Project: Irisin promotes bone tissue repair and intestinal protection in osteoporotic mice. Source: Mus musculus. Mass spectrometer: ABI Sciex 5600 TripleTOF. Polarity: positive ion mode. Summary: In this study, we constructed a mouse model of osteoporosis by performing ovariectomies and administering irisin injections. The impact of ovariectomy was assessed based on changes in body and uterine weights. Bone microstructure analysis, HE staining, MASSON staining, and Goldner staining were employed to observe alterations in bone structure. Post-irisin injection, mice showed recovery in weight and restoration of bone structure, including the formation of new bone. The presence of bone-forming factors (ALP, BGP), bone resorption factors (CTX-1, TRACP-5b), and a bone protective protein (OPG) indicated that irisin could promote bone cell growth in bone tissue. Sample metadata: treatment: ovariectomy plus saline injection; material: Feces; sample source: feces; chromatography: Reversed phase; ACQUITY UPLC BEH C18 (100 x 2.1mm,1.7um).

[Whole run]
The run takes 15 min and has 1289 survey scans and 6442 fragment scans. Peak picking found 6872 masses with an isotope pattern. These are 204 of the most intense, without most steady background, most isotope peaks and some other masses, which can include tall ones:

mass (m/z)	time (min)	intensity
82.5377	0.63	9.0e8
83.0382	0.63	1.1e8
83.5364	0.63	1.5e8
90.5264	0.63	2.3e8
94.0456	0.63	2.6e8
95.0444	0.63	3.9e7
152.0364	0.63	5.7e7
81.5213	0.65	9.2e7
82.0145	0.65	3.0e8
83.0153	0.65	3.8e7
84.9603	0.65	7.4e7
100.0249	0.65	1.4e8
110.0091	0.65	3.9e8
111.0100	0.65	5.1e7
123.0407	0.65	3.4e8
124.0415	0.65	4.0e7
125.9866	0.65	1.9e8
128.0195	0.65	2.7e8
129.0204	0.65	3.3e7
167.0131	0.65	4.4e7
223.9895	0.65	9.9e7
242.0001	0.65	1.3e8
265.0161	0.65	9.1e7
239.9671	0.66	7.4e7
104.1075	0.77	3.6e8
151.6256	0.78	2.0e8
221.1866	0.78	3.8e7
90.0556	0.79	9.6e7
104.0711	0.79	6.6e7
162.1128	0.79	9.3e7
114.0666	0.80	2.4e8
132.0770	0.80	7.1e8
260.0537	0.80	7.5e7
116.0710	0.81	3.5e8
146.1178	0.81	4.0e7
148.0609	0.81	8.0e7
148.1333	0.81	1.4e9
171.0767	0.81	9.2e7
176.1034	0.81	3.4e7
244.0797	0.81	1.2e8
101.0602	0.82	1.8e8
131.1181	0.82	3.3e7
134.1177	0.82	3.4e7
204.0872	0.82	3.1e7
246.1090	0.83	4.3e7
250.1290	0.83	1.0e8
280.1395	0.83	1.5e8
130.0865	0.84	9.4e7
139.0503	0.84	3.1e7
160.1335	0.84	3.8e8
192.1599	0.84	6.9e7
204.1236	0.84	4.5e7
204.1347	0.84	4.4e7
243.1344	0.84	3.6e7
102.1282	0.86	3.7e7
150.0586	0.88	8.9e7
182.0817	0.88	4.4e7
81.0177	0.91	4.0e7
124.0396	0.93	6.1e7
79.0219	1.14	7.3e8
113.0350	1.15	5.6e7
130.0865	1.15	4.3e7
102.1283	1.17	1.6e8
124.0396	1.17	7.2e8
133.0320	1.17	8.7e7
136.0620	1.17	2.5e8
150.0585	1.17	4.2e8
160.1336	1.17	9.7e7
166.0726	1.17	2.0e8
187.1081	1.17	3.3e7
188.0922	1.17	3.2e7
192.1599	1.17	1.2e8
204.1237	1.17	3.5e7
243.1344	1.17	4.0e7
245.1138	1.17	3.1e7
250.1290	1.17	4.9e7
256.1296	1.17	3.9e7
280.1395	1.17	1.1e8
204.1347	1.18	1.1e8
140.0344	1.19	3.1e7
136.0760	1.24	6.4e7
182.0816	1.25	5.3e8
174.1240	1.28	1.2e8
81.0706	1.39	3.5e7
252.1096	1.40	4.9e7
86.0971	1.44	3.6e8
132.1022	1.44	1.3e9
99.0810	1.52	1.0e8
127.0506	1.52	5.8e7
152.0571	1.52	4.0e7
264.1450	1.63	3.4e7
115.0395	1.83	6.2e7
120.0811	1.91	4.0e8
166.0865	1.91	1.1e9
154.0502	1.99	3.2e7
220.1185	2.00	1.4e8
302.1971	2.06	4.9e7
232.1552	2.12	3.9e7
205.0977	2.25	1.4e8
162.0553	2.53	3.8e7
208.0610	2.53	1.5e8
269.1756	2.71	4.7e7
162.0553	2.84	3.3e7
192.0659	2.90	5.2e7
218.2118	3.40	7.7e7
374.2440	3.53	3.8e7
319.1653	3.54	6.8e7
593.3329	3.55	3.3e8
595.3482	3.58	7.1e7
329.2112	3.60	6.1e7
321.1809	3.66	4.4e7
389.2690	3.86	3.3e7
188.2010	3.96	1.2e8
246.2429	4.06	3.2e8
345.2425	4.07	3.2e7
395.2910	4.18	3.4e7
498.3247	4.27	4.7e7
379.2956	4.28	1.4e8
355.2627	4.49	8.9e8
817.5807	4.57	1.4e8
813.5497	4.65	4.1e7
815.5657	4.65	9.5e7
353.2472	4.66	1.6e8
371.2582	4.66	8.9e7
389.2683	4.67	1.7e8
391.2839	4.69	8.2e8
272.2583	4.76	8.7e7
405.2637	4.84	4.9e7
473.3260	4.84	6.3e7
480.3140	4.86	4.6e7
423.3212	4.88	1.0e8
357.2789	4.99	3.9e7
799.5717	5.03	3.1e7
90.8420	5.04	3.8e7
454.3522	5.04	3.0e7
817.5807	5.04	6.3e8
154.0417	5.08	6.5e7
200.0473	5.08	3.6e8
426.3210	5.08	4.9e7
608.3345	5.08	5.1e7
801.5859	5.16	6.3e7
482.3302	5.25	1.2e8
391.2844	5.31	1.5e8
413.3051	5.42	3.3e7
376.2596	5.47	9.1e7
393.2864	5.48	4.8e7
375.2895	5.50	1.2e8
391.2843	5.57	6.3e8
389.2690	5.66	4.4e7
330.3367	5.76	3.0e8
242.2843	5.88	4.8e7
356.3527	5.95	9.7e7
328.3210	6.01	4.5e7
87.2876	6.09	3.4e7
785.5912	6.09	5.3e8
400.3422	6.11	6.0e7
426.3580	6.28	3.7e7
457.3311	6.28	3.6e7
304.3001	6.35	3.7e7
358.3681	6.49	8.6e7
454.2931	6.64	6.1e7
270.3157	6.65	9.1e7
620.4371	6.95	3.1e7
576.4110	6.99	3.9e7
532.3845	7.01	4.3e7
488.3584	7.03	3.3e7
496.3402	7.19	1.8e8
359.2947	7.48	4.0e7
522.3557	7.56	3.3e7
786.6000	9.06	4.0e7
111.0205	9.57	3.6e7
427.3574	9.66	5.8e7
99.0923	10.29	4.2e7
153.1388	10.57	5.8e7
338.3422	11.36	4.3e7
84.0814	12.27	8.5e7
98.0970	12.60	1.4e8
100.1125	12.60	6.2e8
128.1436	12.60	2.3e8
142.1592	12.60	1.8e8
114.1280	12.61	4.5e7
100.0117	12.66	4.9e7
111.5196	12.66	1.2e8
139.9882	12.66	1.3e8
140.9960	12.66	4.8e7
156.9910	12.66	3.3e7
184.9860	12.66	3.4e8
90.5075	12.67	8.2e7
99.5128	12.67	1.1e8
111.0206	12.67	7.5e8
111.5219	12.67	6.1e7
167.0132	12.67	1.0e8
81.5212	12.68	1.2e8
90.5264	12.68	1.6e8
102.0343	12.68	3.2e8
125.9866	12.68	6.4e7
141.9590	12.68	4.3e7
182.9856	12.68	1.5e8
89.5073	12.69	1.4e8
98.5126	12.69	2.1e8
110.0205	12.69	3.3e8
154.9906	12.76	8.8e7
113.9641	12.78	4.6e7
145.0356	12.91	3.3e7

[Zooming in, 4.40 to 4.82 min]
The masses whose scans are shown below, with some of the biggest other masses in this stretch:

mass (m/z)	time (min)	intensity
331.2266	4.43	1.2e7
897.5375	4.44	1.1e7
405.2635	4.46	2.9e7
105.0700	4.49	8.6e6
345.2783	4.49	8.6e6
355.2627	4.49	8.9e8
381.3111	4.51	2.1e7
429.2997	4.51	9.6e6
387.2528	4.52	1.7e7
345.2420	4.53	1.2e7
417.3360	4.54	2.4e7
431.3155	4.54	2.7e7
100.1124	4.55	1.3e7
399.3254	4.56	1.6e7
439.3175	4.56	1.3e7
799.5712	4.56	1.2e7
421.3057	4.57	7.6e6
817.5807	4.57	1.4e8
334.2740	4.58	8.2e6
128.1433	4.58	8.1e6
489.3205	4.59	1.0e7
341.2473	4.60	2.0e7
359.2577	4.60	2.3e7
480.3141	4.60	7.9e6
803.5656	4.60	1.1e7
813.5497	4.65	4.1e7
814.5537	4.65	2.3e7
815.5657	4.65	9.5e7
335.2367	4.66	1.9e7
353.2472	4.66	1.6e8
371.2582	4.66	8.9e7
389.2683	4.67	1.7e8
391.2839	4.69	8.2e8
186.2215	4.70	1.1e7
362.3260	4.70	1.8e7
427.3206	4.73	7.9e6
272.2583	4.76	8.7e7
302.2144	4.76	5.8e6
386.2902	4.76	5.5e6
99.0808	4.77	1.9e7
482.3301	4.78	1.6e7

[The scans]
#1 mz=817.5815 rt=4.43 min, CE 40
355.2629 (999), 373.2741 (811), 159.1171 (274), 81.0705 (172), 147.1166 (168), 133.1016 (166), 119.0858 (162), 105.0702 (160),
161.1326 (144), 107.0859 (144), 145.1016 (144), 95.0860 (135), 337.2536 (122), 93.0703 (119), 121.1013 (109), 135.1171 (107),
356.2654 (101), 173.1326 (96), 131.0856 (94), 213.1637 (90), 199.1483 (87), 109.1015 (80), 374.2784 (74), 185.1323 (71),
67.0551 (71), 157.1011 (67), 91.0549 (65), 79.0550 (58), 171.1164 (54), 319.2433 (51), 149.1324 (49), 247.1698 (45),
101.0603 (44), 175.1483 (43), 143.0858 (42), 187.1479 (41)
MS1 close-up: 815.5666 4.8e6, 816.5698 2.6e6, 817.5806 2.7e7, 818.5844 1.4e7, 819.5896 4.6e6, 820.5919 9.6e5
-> The ion is C48H81O10+. Confidence 1.00. Class: Steroids and steroid derivatives.
Peaks:
  m/z 373.2741 C24H37O3+
  m/z 355.2629 C24H35O2+
  m/z 337.2536 C24H33O+
  m/z 319.2433 C24H31+
  m/z 247.1698 C16H23O2+
  m/z 213.1637 C16H21+
  m/z 199.1483 C15H19+
  m/z 187.1479 C14H19+
  m/z 185.1323 C14H17+
  m/z 175.1483 C13H19+
  m/z 173.1326 C13H17+
  m/z 161.1326 C12H17+
  m/z 159.1171 C12H15+
  m/z 157.1011 C12H13+
  m/z 149.1324 C11H17+
  m/z 147.1166 C11H15+
  m/z 145.1016 C11H13+
  m/z 143.0858 C11H11+
  m/z 135.1171 C10H15+
  m/z 133.1016 C10H13+
  m/z 131.0856 C10H11+
  m/z 121.1013 C9H13+
  m/z 119.0858 C9H11+
  m/z 109.1015 C8H13+
  m/z 107.0859 C8H11+
  m/z 105.0702 C8H9+
  m/z 101.0603 C5H9O2+
  m/z 95.0860 C7H11+
  m/z 93.0703 C7H9+
  m/z 91.0549 C7H7+
  m/z 81.0705 C6H9+
  m/z 79.0550 C6H7+
  m/z 67.0551 C5H7+

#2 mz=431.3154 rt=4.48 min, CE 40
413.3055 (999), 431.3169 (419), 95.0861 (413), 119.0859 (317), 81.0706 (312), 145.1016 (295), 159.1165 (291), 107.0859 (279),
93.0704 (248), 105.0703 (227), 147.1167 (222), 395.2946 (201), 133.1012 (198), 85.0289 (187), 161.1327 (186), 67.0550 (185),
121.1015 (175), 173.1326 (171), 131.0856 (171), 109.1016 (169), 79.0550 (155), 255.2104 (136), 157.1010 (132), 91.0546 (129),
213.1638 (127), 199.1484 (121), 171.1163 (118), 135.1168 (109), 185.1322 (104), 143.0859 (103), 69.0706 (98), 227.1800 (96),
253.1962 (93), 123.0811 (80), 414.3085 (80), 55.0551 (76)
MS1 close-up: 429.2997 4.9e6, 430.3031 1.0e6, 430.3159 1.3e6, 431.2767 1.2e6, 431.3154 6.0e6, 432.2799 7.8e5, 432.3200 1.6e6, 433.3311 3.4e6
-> The ion is C27H43O4+. Confidence 1.00. Class: Steroids and steroid derivatives.
Peaks:
  m/z 431.3169 C27H43O4+ (precursor)
  m/z 413.3055 C27H41O3+ loss of H2O
  m/z 395.2946 C27H39O2+ loss of 2 H2O
  m/z 253.1962 C19H25+ loss of C8H18O4
  m/z 227.1800 C17H23+
  m/z 213.1638 C16H21+
  m/z 199.1484 C15H19+
  m/z 185.1322 C14H17+
  m/z 173.1326 C13H17+
  m/z 161.1327 C12H17+
  m/z 159.1165 C12H15+
  m/z 157.1010 C12H13+
  m/z 147.1167 C11H15+
  m/z 145.1016 C11H13+
  m/z 143.0859 C11H11+
  m/z 135.1168 C10H15+
  m/z 133.1012 C10H13+
  m/z 131.0856 C10H11+
  m/z 123.0811 C8H11O+
  m/z 121.1015 C9H13+
  m/z 119.0859 C9H11+
  m/z 109.1016 C8H13+
  m/z 107.0859 C8H11+
  m/z 105.0703 C8H9+
  m/z 95.0861 C7H11+
  m/z 93.0704 C7H9+
  m/z 91.0546 C7H7+
  m/z 85.0289 C4H5O2+
  m/z 81.0706 C6H9+
  m/z 79.0550 C6H7+
  m/z 69.0706 C5H9+
  m/z 67.0550 C5H7+
  m/z 55.0551 C4H7+

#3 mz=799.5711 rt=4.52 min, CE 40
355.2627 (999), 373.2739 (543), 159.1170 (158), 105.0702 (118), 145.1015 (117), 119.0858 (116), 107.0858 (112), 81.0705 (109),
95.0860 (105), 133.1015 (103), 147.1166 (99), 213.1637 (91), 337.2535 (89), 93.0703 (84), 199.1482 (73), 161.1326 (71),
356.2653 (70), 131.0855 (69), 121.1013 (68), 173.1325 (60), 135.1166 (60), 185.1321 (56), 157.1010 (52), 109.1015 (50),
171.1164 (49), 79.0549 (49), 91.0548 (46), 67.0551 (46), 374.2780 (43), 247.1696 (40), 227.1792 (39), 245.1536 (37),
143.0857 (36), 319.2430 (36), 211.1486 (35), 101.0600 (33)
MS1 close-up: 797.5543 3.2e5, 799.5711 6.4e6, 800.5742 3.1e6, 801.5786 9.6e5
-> The ion is C48H79O9+. This ion alone may not settle the call. Confidence 0.98.
Peaks:
  m/z 373.2739 C24H37O3+
  m/z 337.2535 C24H33O+
  m/z 247.1696 C16H23O2+
  m/z 213.1637 C16H21+
  m/z 199.1482 C15H19+
  m/z 173.1325 C13H17+
  m/z 161.1326 C12H17+
  m/z 159.1170 C12H15+
  m/z 157.1010 C12H13+
  m/z 147.1166 C11H15+
  m/z 145.1015 C11H13+
  m/z 135.1166 C10H15+
  m/z 133.1015 C10H13+
  m/z 131.0855 C10H11+
  m/z 121.1013 C9H13+
  m/z 119.0858 C9H11+
  m/z 109.1015 C8H13+
  m/z 107.0858 C8H11+
  m/z 105.0702 C8H9+
  m/z 95.0860 C7H11+
  m/z 93.0703 C7H9+
  m/z 91.0548 C7H7+
  m/z 81.0705 C6H9+
  m/z 79.0549 C6H7+
  m/z 67.0551 C5H7+

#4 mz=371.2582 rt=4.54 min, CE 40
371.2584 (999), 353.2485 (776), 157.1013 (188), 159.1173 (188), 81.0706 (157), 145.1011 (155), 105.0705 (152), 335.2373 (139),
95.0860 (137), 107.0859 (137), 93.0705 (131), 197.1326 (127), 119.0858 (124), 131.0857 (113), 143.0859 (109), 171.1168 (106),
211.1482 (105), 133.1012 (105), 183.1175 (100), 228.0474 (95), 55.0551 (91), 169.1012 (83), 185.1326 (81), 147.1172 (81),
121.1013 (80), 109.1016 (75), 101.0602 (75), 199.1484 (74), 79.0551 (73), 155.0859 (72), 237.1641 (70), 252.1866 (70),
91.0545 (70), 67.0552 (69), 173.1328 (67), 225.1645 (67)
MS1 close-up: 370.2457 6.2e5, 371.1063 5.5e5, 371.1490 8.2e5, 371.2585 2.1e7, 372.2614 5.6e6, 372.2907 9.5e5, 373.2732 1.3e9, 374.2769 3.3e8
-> The ion is C24H35O3+. Confidence 1.00. Class: Steroids and steroid derivatives.
Peaks:
  m/z 371.2584 C24H35O3+ (precursor)
  m/z 353.2485 C24H33O2+ loss of H2O
  m/z 335.2373 C24H31O+ loss of 2 H2O
  m/z 237.1641 C18H21+ loss of C6H14O3
  m/z 225.1645 C17H21+ loss of C7H14O3
  m/z 211.1482 C16H19+ loss of C8H16O3
  m/z 199.1484 C15H19+ loss of C9H16O3
  m/z 197.1326 C15H17+ loss of C9H18O3
  m/z 185.1326 C14H17+ loss of C10H18O3
  m/z 183.1175 C14H15+ loss of C10H20O3
  m/z 173.1328 C13H17+ loss of C11H18O3
  m/z 171.1168 C13H15+
  m/z 169.1012 C13H13+
  m/z 159.1173 C12H15+
  m/z 157.1013 C12H13+
  m/z 155.0859 C12H11+
  m/z 147.1172 C11H15+
  m/z 145.1011 C11H13+
  m/z 143.0859 C11H11+
  m/z 133.1012 C10H13+
  m/z 131.0857 C10H11+
  m/z 121.1013 C9H13+
  m/z 119.0858 C9H11+
  m/z 109.1016 C8H13+
  m/z 107.0859 C8H11+
  m/z 105.0705 C8H9+
  m/z 101.0602 C5H9O2+
  m/z 95.0860 C7H11+
  m/z 93.0705 C7H9+
  m/z 91.0545 C7H7+
  m/z 81.0706 C6H9+
  m/z 79.0551 C6H7+
  m/z 67.0552 C5H7+
  m/z 55.0551 C4H7+

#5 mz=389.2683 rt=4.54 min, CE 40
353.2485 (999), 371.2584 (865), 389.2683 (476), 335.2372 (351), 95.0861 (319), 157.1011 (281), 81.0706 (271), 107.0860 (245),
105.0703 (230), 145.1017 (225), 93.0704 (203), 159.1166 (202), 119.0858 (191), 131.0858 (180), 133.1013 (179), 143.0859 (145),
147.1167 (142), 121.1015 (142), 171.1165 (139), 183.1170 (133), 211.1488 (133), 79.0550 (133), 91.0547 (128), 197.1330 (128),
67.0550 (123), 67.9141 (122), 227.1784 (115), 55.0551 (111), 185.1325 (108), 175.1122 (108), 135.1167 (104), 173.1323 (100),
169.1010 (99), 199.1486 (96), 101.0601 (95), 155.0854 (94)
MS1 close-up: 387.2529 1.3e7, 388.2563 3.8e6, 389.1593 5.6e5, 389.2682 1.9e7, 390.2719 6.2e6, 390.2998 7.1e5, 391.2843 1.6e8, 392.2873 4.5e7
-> The ion is C24H37O4+. Confidence 0.99. Class: Steroids and steroid derivatives.
Peaks:
  m/z 389.2683 C24H37O4+ (precursor)
  m/z 371.2584 C24H35O3+ loss of H2O
  m/z 353.2485 C24H33O2+ loss of 2 H2O
  m/z 335.2372 C24H31O+ loss of 3 H2O
  m/z 211.1488 C16H19+ loss of C8H18O4
  m/z 199.1486 C15H19+ loss of C9H18O4
  m/z 197.1330 C15H17+ loss of C9H20O4
  m/z 185.1325 C14H17+
  m/z 183.1170 C14H15+
  m/z 175.1122 C12H15O+
  m/z 173.1323 C13H17+
  m/z 171.1165 C13H15+
  m/z 169.1010 C13H13+
  m/z 159.1166 C12H15+
  m/z 157.1011 C12H13+
  m/z 155.0854 C12H11+
  m/z 147.1167 C11H15+
  m/z 145.1017 C11H13+
  m/z 143.0859 C11H11+
  m/z 135.1167 C10H15+
  m/z 133.1013 C10H13+
  m/z 131.0858 C10H11+
  m/z 121.1015 C9H13+
  m/z 119.0858 C9H11+
  m/z 107.0860 C8H11+
  m/z 105.0703 C8H9+
  m/z 101.0601 C5H9O2+
  m/z 95.0861 C7H11+
  m/z 93.0704 C7H9+
  m/z 91.0547 C7H7+
  m/z 81.0706 C6H9+
  m/z 79.0550 C6H7+
  m/z 67.0550 C5H7+
  m/z 55.0551 C4H7+

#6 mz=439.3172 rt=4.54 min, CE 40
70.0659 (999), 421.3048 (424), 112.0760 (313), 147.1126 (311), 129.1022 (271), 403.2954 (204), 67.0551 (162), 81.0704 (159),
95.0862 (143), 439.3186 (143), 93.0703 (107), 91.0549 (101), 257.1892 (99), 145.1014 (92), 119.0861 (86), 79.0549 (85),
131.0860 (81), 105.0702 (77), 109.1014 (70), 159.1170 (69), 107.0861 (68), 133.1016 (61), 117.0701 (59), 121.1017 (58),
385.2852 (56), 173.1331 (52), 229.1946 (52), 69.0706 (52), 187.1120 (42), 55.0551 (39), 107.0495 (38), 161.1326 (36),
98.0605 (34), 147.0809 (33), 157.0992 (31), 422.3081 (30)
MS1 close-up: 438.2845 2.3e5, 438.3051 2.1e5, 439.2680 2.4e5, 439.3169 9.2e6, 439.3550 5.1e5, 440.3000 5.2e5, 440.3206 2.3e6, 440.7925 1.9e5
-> By mass alone: 173.1331 C13H17+, 159.1170 C12H15+, 147.1126 C6H15N2O2+, 145.1014 C11H13+, 133.1016 C10H13+, 131.0860 C10H11+, 121.1017 C9H13+, 119.0861 C9H11+, 117.0701 C9H9+, 112.0760 C6H10NO+, 109.1014 C8H13+, 107.0861 C8H11+, 105.0702 C8H9+, 95.0862 C7H11+, 93.0703 C7H9+, 91.0549 C7H7+, 81.0704 C6H9+, 79.0549 C6H7+, 70.0659 C4H8N+, 69.0706 C5H9+, 67.0551 C5H7+. Possible markers: 70.0659 (proline immonium). No formula scored well. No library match.

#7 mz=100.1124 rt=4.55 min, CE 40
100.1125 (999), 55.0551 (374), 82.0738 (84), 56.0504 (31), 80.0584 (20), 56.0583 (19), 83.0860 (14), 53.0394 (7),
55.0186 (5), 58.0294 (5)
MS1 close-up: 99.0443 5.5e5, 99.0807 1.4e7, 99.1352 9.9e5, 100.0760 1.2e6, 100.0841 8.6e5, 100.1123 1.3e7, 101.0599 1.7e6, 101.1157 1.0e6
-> The ion is C6H14N+. Confidence 1.00.
Peaks:
  m/z 100.1125 C6H14N+ (precursor)
  m/z 56.0504 C3H6N+ loss of C3H8
  m/z 55.0551 C4H7+ loss of C2H7N

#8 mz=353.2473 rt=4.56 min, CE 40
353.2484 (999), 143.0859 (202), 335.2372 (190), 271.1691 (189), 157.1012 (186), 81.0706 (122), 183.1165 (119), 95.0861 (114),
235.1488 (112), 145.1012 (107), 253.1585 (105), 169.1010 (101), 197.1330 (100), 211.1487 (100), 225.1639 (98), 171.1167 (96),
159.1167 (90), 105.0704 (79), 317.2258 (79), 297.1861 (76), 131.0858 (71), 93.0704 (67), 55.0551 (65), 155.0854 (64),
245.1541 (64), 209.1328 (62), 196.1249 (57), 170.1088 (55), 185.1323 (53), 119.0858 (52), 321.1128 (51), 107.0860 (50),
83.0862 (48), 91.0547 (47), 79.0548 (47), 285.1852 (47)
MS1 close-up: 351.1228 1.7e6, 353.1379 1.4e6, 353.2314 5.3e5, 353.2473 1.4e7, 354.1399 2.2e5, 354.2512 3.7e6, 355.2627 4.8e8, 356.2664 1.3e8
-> Comes out with scan 4, and the two masses fit one molecule, C24H34O3, as [M+H]+ there and [M+H-H2O]+ here. That would make the ion C24H33O2+.
Peaks:
  m/z 353.2484 C24H33O2+ (precursor)
  m/z 335.2372 C24H31O+ loss of H2O
  m/z 297.1861 C20H25O2+ loss of C4H8
  m/z 285.1852 C19H25O2+ loss of C5H8
  m/z 271.1691 C18H23O2+ loss of C6H10
  m/z 253.1585 C18H21O+ loss of C6H12O
  m/z 245.1541 C16H21O2+ loss of C8H12
  m/z 235.1488 C18H19+ loss of C6H14O2
  m/z 225.1639 C17H21+ loss of C7H12O2
  m/z 211.1487 C16H19+ loss of C8H14O2
  m/z 209.1328 C16H17+ loss of C8H16O2
  m/z 197.1330 C15H17+ loss of C9H16O2
  m/z 196.1249 C15H16+•
  m/z 185.1323 C14H17+ loss of C10H16O2
  m/z 171.1167 C13H15+ loss of C11H18O2
  m/z 170.1088 C13H14+•
  m/z 169.1010 C13H13+ loss of C11H20O2
  m/z 159.1167 C12H15+ loss of C12H18O2
  m/z 157.1012 C12H13+ loss of C12H20O2
  m/z 155.0854 C12H11+ loss of C12H22O2
  m/z 145.1012 C11H13+
  m/z 143.0859 C11H11+
  m/z 131.0858 C10H11+
  m/z 119.0858 C9H11+
  m/z 107.0860 C8H11+
  m/z 105.0704 C8H9+
  m/z 95.0861 C7H11+
  m/z 93.0704 C7H9+
  m/z 91.0547 C7H7+
  m/z 83.0862 C6H11+
  m/z 81.0706 C6H9+
  m/z 79.0548 C6H7+
  m/z 55.0551 C4H7+

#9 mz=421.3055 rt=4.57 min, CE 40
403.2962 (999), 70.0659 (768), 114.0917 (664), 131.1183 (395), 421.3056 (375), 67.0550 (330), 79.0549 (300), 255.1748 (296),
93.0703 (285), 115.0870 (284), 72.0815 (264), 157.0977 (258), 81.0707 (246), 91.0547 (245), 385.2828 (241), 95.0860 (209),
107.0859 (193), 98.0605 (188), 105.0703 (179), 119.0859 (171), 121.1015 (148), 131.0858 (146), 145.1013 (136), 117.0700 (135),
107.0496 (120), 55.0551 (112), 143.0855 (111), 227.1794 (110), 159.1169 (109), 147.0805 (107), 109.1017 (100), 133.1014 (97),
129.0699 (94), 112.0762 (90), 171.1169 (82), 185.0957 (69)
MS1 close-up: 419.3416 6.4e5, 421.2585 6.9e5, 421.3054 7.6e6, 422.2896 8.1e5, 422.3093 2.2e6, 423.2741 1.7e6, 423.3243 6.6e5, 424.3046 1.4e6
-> Precursor loses H2O to 403.2962. By mass alone: 171.1169 C13H15+, 159.1169 C12H15+, 157.0977 C7H13N2O2+, 145.1013 C11H13+, 143.0855 C11H11+, 133.1014 C10H13+, 131.1183 C6H15N2O+, 131.0858 C10H11+, 129.0699 C10H9+, 121.1015 C9H13+, 119.0859 C9H11+, 117.0700 C9H9+, 115.0870 C5H11N2O+, 114.0917 C6H12NO+, 112.0762 C6H10NO+, 109.1017 C8H13+, 107.0859 C8H11+, 107.0496 C7H7O+, 105.0703 C8H9+, 98.0605 C5H8NO+, 95.0860 C7H11+, 93.0703 C7H9+, 91.0547 C7H7+, 81.0707 C6H9+, 79.0549 C6H7+, 72.0815 C4H10N+, 70.0659 C4H8N+, 67.0550 C5H7+, 55.0551 C4H7+. Possible markers: 91.0547 (benzyl or tropylium), 70.0659 (proline immonium). No formula scored well. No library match.

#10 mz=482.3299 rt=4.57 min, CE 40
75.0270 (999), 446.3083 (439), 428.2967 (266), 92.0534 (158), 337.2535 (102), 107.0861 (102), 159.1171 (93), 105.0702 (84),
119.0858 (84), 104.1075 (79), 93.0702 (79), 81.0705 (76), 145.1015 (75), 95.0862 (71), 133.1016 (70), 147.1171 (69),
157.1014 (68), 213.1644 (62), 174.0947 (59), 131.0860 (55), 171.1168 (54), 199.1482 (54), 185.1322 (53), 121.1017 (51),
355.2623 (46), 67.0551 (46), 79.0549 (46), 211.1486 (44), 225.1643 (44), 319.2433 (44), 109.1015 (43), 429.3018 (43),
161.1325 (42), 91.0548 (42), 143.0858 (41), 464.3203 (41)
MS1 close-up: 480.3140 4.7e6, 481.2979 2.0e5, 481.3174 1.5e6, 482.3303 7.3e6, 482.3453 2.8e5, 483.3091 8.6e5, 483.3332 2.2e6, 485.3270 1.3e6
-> C27H48NO4S+; most likely C27H47NO4S as [M+H]+. No structure assigned. Confidence 0.98. Class: Steroids and steroid derivatives.
Peaks:
  m/z 464.3203 C27H46NO3S+ loss of H2O
  m/z 337.2535 C24H33O+
  m/z 319.2433 C24H31+
  m/z 225.1643 C17H21+
  m/z 213.1644 C16H21+
  m/z 211.1486 C16H19+
  m/z 199.1482 C15H19+
  m/z 185.1322 C14H17+
  m/z 174.0947 C8H16NOS+
  m/z 171.1168 C13H15+
  m/z 161.1325 C12H17+
  m/z 159.1171 C12H15+
  m/z 157.1014 C12H13+
  m/z 147.1171 C11H15+
  m/z 145.1015 C11H13+
  m/z 143.0858 C11H11+
  m/z 133.1016 C10H13+
  m/z 131.0860 C10H11+
  m/z 121.1017 C9H13+
  m/z 119.0858 C9H11+
  m/z 109.1015 C8H13+
  m/z 107.0861 C8H11+
  m/z 105.0702 C8H9+
  m/z 104.1075 C5H14NO+
  m/z 95.0862 C7H11+
  m/z 93.0702 C7H9+
  m/z 92.0534 C3H10NS+
  m/z 91.0548 C7H7+
  m/z 81.0705 C6H9+
  m/z 79.0549 C6H7+
  m/z 75.0270 C3H7S+
  m/z 67.0551 C5H7+
Ranked candidates for C27H47NO4S [M+H]+:
  45% CSCCNC(=O)CCC(C)C1CCC2C3C(O)CC4CC(O)CCC4(C)C3CC(O)C12C
  14% CSCCNC(=O)CCC(C)C1CCC2C3C(O)C(O)C4CC(O)CCC4(C)C3CCC12C
  3% CSCCNC(=O)CCC(C)C1C(O)CC2C3C(O)CC4CC(O)CCC4(C)C3CCC21C (in silico)
  38% something else

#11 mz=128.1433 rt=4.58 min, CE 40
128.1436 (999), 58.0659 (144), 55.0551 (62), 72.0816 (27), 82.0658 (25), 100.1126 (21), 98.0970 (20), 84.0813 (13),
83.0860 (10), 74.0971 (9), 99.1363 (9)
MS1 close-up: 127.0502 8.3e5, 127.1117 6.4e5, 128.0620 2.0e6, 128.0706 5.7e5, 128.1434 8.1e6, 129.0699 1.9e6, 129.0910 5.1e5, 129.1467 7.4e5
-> The ion is C8H18N+. Confidence 1.00.
Peaks:
  m/z 128.1436 C8H18N+ (precursor)
  m/z 100.1126 C6H14N+ loss of C2H4
  m/z 98.0970 C6H12N+ loss of C2H6
  m/z 84.0813 C5H10N+ loss of C3H8
  m/z 83.0860 C6H11+ loss of C2H7N
  m/z 74.0971 C4H12N+ loss of C4H6
  m/z 72.0816 C4H10N+ loss of C4H8
  m/z 58.0659 C3H8N+ loss of C5H10
  m/z 55.0551 C4H7+ loss of C4H11N

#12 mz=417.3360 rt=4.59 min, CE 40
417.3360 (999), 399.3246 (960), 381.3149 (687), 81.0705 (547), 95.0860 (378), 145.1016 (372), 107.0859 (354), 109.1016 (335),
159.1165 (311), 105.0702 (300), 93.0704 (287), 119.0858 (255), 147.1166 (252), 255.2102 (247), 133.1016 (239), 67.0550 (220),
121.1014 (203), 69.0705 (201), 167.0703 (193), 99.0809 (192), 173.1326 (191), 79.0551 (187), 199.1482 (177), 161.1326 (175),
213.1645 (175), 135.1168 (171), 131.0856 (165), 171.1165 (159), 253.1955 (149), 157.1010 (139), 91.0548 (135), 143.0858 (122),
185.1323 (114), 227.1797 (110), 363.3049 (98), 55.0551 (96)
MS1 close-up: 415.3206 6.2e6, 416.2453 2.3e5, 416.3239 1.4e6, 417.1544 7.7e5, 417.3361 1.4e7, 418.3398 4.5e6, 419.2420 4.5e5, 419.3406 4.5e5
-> The ion is C27H45O3+. Confidence 1.00.
Peaks:
  m/z 417.3360 C27H45O3+ (precursor)
  m/z 381.3149 C27H41O+ loss of 2 H2O
  m/z 363.3049 C27H39+ loss of 3 H2O
  m/z 227.1797 C17H23+ loss of C10H22O3
  m/z 213.1645 C16H21+
  m/z 199.1482 C15H19+
  m/z 185.1323 C14H17+
  m/z 173.1326 C13H17+
  m/z 167.0703 C9H11O3+
  m/z 161.1326 C12H17+
  m/z 159.1165 C12H15+
  m/z 157.1010 C12H13+
  m/z 147.1166 C11H15+
  m/z 145.1016 C11H13+
  m/z 143.0858 C11H11+
  m/z 135.1168 C10H15+
  m/z 133.1016 C10H13+
  m/z 131.0856 C10H11+
  m/z 121.1014 C9H13+
  m/z 119.0858 C9H11+
  m/z 109.1016 C8H13+
  m/z 107.0859 C8H11+
  m/z 105.0702 C8H9+
  m/z 99.0809 C6H11O+
  m/z 95.0860 C7H11+
  m/z 93.0704 C7H9+
  m/z 91.0548 C7H7+
  m/z 81.0705 C6H9+
  m/z 79.0551 C6H7+
  m/z 69.0705 C5H9+
  m/z 67.0550 C5H7+
  m/z 55.0551 C4H7+
Ranked candidates for C27H44O3 [M+H]+:
  7% Calcitriol, C=C1C(=CC=C2CCCC3(C)C2CCC3C(C)CCCC(C)(C)O)CC(O)CC1O
  5% C=C1CCC(O)C(O)C1=CC=C1CCCC2(C)C1CCC2C(C)CCCC(C)(C)O
  4% Tacalcitol, C=C1C(=CC=C2CCCC3(C)C2CCC3C(C)CCC(O)C(C)C)CC(O)CC1O
  84% something else

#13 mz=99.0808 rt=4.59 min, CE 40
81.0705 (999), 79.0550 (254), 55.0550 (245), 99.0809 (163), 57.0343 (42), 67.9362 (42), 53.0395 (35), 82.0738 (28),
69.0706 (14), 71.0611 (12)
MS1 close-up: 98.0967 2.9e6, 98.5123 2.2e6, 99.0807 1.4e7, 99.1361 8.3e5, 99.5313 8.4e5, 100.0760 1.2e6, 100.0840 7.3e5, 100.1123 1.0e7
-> The ion is C6H11O+. Confidence 1.00.
Peaks:
  m/z 99.0809 C6H11O+ (precursor)
  m/z 81.0705 C6H9+ loss of H2O
  m/z 57.0343 C3H5O+ loss of C3H6
  m/z 55.0550 C4H7+ loss of C2H4O

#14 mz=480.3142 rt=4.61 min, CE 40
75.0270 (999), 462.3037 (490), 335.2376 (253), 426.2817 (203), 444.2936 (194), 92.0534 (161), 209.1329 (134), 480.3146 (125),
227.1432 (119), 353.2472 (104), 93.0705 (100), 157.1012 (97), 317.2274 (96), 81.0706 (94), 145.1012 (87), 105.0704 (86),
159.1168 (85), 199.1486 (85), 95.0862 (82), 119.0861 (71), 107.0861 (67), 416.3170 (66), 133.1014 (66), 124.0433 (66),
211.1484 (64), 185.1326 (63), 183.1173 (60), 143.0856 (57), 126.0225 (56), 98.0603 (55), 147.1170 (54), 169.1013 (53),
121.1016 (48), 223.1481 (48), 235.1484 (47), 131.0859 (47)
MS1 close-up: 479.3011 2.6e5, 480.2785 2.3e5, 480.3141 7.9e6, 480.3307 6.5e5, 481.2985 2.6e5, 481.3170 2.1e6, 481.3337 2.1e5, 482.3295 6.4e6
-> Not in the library, but it fragments like a known compound (CSCCNC1CCC2(C)C(C1)CC(O)C1C2CC(O)C2(C)C(C(C)CCC(=O)O)CCC12) offset by -2.0157 = -H2. That gives C27H45NO4S ([M+H]+). The formula is firmer than the structure.
Peaks:
  m/z 480.3146 C27H46NO4S+ (precursor)
  m/z 462.3037 C27H44NO3S+ loss of H2O
  m/z 444.2936 C27H42NO2S+ loss of 2 H2O
  m/z 335.2376 C24H31O+
  m/z 317.2274 C24H29+
  m/z 227.1432 C16H19O+
  m/z 223.1481 C17H19+
  m/z 211.1484 C16H19+
  m/z 209.1329 C16H17+
  m/z 199.1486 C15H19+
  m/z 185.1326 C14H17+
  m/z 183.1173 C14H15+
  m/z 169.1013 C13H13+
  m/z 159.1168 C12H15+
  m/z 157.1012 C12H13+
  m/z 147.1170 C11H15+
  m/z 145.1012 C11H13+
  m/z 143.0856 C11H11+
  m/z 133.1014 C10H13+
  m/z 131.0859 C10H11+
  m/z 121.1016 C9H13+
  m/z 119.0861 C9H11+
  m/z 107.0861 C8H11+
  m/z 105.0704 C8H9+
  m/z 95.0862 C7H11+
  m/z 93.0705 C7H9+
  m/z 92.0534 C3H10NS+
  m/z 81.0706 C6H9+
  m/z 75.0270 C3H7S+

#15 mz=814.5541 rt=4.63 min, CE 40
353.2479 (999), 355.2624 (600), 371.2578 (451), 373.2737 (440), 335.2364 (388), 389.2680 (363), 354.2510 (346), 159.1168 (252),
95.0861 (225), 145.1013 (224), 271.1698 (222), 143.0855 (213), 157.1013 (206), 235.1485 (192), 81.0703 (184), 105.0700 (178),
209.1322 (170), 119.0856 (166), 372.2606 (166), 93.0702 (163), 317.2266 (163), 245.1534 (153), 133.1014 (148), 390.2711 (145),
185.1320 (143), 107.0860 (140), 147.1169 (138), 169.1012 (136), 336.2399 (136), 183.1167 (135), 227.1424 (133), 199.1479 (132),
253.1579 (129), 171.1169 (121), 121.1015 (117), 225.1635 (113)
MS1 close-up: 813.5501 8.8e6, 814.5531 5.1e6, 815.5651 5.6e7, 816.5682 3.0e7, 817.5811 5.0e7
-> The ion is C48H77O10+. What was isolated is the M+1 isotope of that ion. Confidence 0.98.

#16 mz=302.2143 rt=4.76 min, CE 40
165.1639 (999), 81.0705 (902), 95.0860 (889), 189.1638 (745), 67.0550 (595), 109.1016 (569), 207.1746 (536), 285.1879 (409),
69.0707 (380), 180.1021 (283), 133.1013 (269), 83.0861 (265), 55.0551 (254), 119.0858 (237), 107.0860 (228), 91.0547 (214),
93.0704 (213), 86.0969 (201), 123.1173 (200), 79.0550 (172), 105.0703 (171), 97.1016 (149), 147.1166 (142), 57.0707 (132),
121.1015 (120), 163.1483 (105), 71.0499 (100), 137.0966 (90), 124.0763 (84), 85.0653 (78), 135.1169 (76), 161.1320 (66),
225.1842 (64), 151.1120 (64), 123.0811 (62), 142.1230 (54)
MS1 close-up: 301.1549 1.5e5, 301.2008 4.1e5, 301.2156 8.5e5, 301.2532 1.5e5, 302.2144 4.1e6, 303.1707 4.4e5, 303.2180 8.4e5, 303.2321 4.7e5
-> Ion formula probably C16H32NO2S+. Confidence 0.81.
Peaks:
  m/z 207.1746 C14H23O+
  m/z 189.1638 C14H21+
  m/z 165.1639 C12H21+ loss of C4H11NO2S
  m/z 163.1483 C12H19+
  m/z 151.1120 C10H15O+
  m/z 147.1166 C11H15+
  m/z 142.1230 C8H16NO+ loss of C8H16OS
  m/z 137.0966 C9H13O+
  m/z 135.1169 C10H15+
  m/z 133.1013 C10H13+
  m/z 124.0763 C7H10NO+
  m/z 123.1173 C9H15+ loss of C7H17NO2S
  m/z 123.0811 C8H11O+
  m/z 121.1015 C9H13+
  m/z 119.0858 C9H11+
  m/z 109.1016 C8H13+ loss of C8H19NO2S
  m/z 107.0860 C8H11+
  m/z 105.0703 C8H9+
  m/z 97.1016 C7H13+
  m/z 95.0860 C7H11+
  m/z 93.0704 C7H9+
  m/z 91.0547 C7H7+
  m/z 86.0969 C5H12N+
  m/z 85.0653 C5H9O+
  m/z 83.0861 C6H11+
  m/z 81.0705 C6H9+
  m/z 79.0550 C6H7+
  m/z 71.0499 C4H7O+
  m/z 69.0707 C5H9+
  m/z 67.0550 C5H7+
  m/z 57.0707 C4H9+
  m/z 55.0551 C4H7+

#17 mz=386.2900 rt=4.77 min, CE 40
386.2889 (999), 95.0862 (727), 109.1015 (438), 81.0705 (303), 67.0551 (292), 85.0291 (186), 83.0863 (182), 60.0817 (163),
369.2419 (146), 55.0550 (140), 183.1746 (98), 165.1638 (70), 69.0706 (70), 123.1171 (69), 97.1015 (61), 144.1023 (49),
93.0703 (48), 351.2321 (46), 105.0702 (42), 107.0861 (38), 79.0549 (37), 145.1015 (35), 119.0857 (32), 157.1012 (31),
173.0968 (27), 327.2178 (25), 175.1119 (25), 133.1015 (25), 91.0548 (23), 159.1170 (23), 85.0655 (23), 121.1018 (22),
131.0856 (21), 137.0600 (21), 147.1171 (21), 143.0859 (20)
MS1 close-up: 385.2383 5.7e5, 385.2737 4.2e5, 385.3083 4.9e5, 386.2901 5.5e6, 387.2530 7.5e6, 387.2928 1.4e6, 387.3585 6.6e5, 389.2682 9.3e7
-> Candidate ion formulas, none certain: C21H40NO5+ 0.86. Assuming C21H40NO5+: fragment formulas: 183.1746 C12H23O+, 165.1638 C12H21+, 157.1012 C12H13+, 145.1015 C11H13+, 144.1023 C7H14NO2+, 123.1171 C9H15+, 119.0857 C9H11+, 109.1015 C8H13+, 107.0861 C8H11+, 105.0702 C8H9+, 97.1015 C7H13+, 95.0862 C7H11+, 93.0703 C7H9+, 85.0291 C4H5O2+, 83.0863 C6H11+, 81.0705 C6H9+, 79.0549 C6H7+, 69.0706 C5H9+, 67.0551 C5H7+, 60.0817 C3H10N+, 55.0550 C4H7+. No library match.

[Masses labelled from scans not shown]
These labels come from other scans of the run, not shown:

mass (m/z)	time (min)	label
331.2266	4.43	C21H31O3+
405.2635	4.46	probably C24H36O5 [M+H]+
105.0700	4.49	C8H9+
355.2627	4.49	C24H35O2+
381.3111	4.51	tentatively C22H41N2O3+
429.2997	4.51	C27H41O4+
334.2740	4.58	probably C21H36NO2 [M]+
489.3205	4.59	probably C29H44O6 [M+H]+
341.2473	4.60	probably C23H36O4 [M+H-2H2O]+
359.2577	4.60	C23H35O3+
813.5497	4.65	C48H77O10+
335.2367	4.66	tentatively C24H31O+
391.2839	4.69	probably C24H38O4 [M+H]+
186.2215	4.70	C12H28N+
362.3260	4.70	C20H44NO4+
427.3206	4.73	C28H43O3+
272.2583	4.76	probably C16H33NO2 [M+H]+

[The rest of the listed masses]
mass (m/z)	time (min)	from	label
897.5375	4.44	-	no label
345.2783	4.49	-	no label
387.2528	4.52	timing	probably [M+H-H2O]+ of the molecule that gives 405.2635 (C24H36O5)
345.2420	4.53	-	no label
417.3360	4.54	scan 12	C27H45O3+, which with 439.3175 and 399.3254 fits [M+H]+ of C27H44O3
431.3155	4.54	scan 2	C27H43O4+
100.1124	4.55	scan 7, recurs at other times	C6H14N+ (perhaps background, or a peak's tail)
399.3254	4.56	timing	probably [M+H-H2O]+ of the molecule that gives 417.3360 (C27H44O3)
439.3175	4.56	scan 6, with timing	probably [M+Na]+ of the molecule that gives 417.3360 (C27H44O3)
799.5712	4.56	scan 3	probably C48H79O9+
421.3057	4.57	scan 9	no label
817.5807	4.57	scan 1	C48H81O10+
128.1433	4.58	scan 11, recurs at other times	C8H18N+ (perhaps background, or a peak's tail)
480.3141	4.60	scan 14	probably C27H45NO4S [M+H]+
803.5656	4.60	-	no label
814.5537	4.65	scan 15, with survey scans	probably an isotope peak of 813.5497
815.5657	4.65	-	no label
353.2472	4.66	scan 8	C24H33O2+
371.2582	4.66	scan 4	C24H35O3+
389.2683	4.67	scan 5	C24H37O4+
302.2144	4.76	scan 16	tentatively C16H32NO2S+
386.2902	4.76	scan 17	no label
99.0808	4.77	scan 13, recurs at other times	C6H11O+ (perhaps background, or a peak's tail)
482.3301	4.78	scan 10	probably C27H47NO4S [M+H]+

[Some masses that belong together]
- At 4.46 min, 2 masses probably come from one molecule, C24H36O5: 405.2635 [M+H]+ and 387.2528 [M+H-H2O]+.
- At 4.54 min, 3 masses probably come from one molecule, C27H44O3: 417.3360 [M+H]+, 439.3175 [M+Na]+ and 399.3254 [M+H-H2O]+.